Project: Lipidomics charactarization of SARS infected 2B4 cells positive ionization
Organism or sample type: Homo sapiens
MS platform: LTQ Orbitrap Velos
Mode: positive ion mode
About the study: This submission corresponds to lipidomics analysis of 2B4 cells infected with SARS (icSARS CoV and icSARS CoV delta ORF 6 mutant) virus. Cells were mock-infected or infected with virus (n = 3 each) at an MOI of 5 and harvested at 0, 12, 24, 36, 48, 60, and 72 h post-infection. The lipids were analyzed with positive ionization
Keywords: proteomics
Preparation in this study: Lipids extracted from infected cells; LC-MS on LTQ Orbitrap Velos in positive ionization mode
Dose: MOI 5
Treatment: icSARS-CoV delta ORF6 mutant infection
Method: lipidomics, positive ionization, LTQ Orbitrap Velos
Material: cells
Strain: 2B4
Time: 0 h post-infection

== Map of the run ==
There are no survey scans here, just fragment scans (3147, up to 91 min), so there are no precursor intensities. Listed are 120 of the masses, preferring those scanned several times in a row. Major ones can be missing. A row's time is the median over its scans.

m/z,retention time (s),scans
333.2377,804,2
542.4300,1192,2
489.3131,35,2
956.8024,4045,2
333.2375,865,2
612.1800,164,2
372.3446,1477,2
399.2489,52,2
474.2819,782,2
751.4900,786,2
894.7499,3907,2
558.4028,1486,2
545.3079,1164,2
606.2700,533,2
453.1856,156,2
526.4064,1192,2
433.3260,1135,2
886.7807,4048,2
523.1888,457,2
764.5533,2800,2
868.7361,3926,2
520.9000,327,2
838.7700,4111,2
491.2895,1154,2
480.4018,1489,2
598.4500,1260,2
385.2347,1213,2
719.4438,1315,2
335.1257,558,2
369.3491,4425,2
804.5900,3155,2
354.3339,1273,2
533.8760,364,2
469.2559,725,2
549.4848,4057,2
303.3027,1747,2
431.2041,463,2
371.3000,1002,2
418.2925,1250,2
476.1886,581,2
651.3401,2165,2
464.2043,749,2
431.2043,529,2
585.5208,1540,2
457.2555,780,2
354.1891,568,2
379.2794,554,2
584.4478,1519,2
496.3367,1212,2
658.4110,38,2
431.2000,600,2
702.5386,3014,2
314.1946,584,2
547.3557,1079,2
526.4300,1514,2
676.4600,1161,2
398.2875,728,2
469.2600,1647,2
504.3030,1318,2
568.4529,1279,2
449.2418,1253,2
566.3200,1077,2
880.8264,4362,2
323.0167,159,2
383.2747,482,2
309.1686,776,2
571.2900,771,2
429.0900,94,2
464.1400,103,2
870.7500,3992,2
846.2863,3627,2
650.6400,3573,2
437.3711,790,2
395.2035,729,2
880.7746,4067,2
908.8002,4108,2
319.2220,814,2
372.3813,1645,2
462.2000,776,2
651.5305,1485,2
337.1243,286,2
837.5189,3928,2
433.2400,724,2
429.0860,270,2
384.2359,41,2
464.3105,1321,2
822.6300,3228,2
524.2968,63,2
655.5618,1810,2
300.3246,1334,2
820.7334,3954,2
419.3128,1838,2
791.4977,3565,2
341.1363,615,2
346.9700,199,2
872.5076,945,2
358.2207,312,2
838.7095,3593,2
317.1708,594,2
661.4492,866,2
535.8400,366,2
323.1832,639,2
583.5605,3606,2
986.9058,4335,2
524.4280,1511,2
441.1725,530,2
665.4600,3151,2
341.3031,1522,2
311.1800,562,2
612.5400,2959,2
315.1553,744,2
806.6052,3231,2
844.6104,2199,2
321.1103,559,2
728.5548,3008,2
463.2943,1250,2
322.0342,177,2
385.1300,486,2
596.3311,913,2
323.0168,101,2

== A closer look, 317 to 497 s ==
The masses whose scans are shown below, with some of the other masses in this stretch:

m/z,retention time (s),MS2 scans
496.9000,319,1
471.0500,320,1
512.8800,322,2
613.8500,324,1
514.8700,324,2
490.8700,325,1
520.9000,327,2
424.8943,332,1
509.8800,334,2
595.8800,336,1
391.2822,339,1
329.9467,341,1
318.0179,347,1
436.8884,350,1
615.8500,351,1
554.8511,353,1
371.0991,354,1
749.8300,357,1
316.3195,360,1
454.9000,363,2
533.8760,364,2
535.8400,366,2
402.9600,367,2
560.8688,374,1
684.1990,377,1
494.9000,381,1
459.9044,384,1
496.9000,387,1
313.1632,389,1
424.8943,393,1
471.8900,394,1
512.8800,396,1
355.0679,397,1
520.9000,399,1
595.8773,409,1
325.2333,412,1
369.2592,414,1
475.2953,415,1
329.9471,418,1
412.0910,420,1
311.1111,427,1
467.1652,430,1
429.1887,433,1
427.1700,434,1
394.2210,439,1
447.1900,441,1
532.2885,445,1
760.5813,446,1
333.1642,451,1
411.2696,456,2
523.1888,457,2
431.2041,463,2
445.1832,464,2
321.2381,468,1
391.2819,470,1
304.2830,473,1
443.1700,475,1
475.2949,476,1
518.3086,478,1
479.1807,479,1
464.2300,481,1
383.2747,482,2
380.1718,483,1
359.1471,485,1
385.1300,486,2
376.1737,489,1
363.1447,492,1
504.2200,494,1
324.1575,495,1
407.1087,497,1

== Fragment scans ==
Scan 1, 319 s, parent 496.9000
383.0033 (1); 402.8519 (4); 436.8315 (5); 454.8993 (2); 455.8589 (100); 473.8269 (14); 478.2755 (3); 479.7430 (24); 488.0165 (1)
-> Reads as inorganic or metal-containing ion.

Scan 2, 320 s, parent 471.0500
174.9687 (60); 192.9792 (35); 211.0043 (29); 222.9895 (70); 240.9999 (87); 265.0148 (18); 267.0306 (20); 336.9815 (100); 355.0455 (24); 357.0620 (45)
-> Formula candidates: C18H19N2O9S2+ 0.17.

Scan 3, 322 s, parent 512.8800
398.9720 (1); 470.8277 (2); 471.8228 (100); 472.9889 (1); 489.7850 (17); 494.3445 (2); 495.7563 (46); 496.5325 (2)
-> Reads as inorganic or metal-containing ion.

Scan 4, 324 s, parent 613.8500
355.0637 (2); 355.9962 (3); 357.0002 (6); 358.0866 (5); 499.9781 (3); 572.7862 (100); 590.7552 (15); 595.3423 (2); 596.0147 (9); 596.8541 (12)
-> Reads as inorganic or metal-containing ion. A better scan would help confirm this.

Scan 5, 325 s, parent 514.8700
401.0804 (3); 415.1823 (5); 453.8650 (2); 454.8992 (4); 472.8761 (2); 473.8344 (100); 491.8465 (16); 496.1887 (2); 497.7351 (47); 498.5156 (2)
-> Reads as inorganic or metal-containing ion.

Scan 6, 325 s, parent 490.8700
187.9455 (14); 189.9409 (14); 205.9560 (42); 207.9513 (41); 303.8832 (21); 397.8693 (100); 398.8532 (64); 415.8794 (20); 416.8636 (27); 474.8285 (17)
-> Reads as inorganic or metal-containing ion.

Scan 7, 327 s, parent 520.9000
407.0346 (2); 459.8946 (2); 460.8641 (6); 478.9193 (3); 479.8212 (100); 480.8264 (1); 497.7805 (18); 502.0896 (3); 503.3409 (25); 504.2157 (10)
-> Reads as inorganic or metal-containing ion. A better scan would help confirm this.

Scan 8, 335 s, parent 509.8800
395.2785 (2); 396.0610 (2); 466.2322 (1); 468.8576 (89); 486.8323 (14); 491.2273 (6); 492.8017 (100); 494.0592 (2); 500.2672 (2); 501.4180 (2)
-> Reads as inorganic or metal-containing ion.

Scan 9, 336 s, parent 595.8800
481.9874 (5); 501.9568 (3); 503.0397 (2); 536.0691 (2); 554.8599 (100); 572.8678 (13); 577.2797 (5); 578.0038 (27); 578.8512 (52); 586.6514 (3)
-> Reads as inorganic or metal-containing ion. A better scan would help confirm this.

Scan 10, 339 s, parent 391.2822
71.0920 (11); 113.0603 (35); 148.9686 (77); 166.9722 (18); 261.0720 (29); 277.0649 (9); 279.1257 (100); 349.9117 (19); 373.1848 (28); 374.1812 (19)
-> Ion formula probably C24H39O4+. A better scan would help confirm this. Some main peaks are unassigned, so the spectrum may be mixed.

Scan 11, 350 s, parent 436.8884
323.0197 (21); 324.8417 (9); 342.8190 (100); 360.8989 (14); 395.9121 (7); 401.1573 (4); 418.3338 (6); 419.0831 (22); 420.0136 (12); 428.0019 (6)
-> Reads as inorganic or metal-containing ion. A better scan would help confirm this.

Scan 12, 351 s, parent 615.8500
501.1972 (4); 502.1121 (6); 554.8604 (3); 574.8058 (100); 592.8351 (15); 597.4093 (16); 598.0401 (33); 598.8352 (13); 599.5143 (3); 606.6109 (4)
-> Reads as inorganic or metal-containing ion. A better scan would help confirm this.

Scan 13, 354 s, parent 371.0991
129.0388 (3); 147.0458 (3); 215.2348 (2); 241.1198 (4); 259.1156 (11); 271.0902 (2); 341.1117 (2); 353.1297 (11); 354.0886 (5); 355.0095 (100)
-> Reads as siloxane background ion. A better scan would help confirm this.

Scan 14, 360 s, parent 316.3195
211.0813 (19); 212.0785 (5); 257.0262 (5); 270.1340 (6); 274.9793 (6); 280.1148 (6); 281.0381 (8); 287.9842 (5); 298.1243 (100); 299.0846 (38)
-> Ion formula probably C19H42NO2+. Some main peaks are unassigned, so the spectrum may be mixed.

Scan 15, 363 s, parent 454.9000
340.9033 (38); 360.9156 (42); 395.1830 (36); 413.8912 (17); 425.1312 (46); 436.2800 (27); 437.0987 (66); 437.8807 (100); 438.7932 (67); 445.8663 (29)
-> Reads as inorganic or metal-containing ion. A better scan would help confirm this.

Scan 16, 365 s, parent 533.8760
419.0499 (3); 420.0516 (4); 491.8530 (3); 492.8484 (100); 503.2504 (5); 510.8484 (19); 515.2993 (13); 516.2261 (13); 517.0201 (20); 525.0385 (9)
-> Reads as inorganic or metal-containing ion. A better scan would help confirm this.

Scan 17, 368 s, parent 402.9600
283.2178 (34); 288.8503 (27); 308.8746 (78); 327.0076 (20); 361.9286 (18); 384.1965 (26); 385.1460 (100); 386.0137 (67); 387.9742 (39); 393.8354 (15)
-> Reads as inorganic or metal-containing ion. A better scan would help confirm this.

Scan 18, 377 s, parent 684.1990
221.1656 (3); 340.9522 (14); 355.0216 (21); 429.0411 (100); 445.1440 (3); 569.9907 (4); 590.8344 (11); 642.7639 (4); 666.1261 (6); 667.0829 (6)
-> Reads as siloxane background ion. A better scan would help confirm this.

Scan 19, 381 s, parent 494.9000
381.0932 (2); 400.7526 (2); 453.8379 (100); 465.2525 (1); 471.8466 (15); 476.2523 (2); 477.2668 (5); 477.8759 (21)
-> Reads as inorganic or metal-containing ion. A better scan would help confirm this.

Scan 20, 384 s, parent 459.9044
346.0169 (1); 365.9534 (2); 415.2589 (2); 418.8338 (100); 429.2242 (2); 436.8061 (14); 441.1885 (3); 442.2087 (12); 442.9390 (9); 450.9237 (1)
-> Reads as inorganic or metal-containing ion. A better scan would help confirm this.

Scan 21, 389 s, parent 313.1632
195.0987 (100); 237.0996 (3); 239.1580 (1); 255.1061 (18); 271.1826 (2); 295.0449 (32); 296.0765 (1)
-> Ion formula probably C16H25O6+. A better scan would help confirm this. Some main peaks are unassigned, so the spectrum may be mixed.

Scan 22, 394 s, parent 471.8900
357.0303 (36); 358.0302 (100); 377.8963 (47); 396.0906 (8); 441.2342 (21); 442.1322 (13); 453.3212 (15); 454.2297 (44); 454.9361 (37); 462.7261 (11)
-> Reads as inorganic or metal-containing ion. A better scan would help confirm this.

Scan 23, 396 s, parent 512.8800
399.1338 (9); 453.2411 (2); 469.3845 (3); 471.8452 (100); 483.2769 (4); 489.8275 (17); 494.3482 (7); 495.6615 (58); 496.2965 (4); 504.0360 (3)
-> Reads as inorganic or metal-containing ion. A better scan would help confirm this.

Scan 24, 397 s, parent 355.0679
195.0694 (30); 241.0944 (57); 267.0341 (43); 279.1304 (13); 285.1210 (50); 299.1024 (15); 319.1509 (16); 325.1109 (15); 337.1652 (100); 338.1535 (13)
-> Reads as siloxane background ion. A better scan would help confirm this.

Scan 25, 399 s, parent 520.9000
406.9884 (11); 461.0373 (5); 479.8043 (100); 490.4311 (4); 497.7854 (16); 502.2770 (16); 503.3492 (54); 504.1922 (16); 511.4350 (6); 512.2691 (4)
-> Reads as inorganic or metal-containing ion. A better scan would help confirm this.

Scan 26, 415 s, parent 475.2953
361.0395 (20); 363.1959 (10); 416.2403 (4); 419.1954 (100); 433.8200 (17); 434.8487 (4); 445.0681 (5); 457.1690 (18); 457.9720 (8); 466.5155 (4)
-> Ion formula probably C28H44O4P+. A better scan would help confirm this. Some main peaks are unassigned, so the spectrum may be mixed.

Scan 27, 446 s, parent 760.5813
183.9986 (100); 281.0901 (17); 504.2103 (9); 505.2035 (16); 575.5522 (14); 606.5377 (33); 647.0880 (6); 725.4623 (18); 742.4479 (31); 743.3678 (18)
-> The ion is C42H83NO8P+.

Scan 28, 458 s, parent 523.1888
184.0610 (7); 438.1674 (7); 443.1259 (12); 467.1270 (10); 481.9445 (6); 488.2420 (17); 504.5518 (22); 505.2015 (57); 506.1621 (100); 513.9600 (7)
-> Neutral losses: NH3 to 506.1621, C4H8 to 467.1270.

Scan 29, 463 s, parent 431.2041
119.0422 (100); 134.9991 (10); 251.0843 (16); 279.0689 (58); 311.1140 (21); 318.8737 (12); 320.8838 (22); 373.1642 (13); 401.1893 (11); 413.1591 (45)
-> The ion is C24H31O7+. A better scan would help confirm this. Some main peaks are unassigned, so the spectrum may be mixed.

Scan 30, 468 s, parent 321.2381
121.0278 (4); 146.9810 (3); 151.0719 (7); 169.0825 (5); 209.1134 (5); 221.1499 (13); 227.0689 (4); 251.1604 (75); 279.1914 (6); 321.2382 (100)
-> Formula candidates: C18H34NaO3+ 0.14.

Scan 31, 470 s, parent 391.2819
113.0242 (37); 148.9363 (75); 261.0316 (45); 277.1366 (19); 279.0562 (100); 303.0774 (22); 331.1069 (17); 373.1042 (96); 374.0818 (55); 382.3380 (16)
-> Ion formula probably C24H39O4+. Some main peaks are unassigned, so the spectrum may be mixed.

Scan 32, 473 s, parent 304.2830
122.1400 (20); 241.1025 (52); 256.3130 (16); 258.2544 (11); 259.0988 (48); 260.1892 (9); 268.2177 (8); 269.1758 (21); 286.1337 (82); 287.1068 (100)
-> The ion is C17H38NO3+. A better scan would help confirm this. Some main peaks are unassigned, so the spectrum may be mixed.

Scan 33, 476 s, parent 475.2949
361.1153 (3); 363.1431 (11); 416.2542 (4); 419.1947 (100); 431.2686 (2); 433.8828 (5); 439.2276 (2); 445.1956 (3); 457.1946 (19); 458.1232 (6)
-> Ion formula probably C28H44O4P+. A better scan would help confirm this. Some main peaks are unassigned, so the spectrum may be mixed.

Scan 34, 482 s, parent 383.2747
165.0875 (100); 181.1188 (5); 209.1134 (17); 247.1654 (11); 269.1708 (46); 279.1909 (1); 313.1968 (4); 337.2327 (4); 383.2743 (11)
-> Formula candidates: C20H40NaO5+ 0.14.

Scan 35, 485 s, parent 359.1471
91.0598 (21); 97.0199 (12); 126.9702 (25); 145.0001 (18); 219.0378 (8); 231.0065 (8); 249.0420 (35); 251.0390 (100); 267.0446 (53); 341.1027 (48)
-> Ion formula probably C20H23O6+. A better scan would help confirm this. Some main peaks are unassigned, so the spectrum may be mixed.

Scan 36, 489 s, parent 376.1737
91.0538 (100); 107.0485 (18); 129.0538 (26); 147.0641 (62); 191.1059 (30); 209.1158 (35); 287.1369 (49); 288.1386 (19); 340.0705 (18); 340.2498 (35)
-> Likely formula C20H22O6 ([M+NH4]+, ion C20H26NO6+).
Peaks:
  91.0538 C7H7+
  107.0485 C7H7O+
  129.0538 C6H9O3+
  147.0641 C6H11O4+
  191.1059 C12H15O2+ (loss of C8H11NO4)
  209.1158 C12H17O3+ (loss of C8H9NO3)
Candidates for C20H22O6 [M+NH4]+, with the chance of each:
  OCC(O)C1OC(c2ccccc2)OC2COC(c3ccccc3)OC21, p=0.13
  OC1COC(c2ccccc2)OC1C(O)C1COC(c2ccccc2)O1, p=0.08
  OCC1OC(c2ccccc2)OC2C(CO)OC(c3ccccc3)OC12, p=0.08
  OC(C1COC(c2ccccc2)O1)C(O)C1COC(c2ccccc2)O1, p=0.07
  OC1COC(c2ccccc2)OC(C2COC(c3ccccc3)O2)C1O, p=0.05
  none of these, p=0.59

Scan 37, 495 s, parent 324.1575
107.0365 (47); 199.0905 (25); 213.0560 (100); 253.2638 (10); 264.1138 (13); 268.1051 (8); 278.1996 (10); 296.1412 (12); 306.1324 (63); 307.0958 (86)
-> Ion formula probably C20H22NO3+.

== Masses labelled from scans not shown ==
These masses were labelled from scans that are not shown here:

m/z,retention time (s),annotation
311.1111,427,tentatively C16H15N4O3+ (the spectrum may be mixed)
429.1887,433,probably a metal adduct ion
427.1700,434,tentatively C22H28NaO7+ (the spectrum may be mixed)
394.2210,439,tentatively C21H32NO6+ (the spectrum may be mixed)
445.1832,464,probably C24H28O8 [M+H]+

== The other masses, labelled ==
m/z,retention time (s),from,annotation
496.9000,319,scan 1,probably an inorganic or metal-containing ion
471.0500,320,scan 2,unknown
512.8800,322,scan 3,probably an inorganic or metal-containing ion
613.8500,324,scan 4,probably an inorganic or metal-containing ion
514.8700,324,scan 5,probably an inorganic or metal-containing ion
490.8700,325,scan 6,probably an inorganic or metal-containing ion
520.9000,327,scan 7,probably an inorganic or metal-containing ion
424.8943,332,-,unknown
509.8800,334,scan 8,probably an inorganic or metal-containing ion
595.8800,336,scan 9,probably an inorganic or metal-containing ion
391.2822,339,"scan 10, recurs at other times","tentatively C24H39O4+ (the spectrum may be mixed) (perhaps background, or a peak's tail)"
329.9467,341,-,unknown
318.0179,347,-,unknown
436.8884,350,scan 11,probably an inorganic or metal-containing ion
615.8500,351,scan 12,probably an inorganic or metal-containing ion
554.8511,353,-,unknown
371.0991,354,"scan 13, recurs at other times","probably a siloxane background ion (perhaps background, or a peak's tail)"
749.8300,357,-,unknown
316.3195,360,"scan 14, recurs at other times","tentatively C19H42NO2+ (the spectrum may be mixed) (perhaps background, or a peak's tail)"
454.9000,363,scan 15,probably an inorganic or metal-containing ion
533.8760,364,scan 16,probably an inorganic or metal-containing ion
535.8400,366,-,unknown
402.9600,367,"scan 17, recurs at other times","probably an inorganic or metal-containing ion (perhaps background, or a peak's tail)"
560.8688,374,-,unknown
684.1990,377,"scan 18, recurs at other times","probably a siloxane background ion (perhaps background, or a peak's tail)"
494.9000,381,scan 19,probably an inorganic or metal-containing ion
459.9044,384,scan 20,probably an inorganic or metal-containing ion
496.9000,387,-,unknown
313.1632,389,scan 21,tentatively C16H25O6+ (the spectrum may be mixed)
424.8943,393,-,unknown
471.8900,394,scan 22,probably an inorganic or metal-containing ion
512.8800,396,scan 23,probably an inorganic or metal-containing ion
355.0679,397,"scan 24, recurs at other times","probably a siloxane background ion (perhaps background, or a peak's tail)"
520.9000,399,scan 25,probably an inorganic or metal-containing ion
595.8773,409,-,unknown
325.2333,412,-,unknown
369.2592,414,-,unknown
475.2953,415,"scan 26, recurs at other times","tentatively C28H44O4P+ (the spectrum may be mixed) (perhaps background, or a peak's tail)"
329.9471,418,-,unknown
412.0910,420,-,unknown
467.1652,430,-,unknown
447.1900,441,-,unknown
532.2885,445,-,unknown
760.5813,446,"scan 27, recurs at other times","probably C42H83NO8P+ (perhaps background, or a peak's tail)"
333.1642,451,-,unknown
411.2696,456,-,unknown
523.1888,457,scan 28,unknown
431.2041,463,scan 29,probably C24H31O7+ (the spectrum may be mixed)
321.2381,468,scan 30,unknown
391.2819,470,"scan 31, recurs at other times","tentatively C24H39O4+ (the spectrum may be mixed) (perhaps background, or a peak's tail)"
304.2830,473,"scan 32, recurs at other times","probably C17H38NO3+ (the spectrum may be mixed) (perhaps background, or a peak's tail)"
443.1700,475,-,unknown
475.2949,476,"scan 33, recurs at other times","tentatively C28H44O4P+ (the spectrum may be mixed) (perhaps background, or a peak's tail)"
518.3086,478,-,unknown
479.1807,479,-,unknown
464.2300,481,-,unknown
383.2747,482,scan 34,unknown
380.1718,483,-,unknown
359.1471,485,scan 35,tentatively C20H23O6+ (the spectrum may be mixed)
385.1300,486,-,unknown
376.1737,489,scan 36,probably C20H22O6 [M+NH4]+
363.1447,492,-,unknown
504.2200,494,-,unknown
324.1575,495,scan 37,tentatively C20H22NO3+
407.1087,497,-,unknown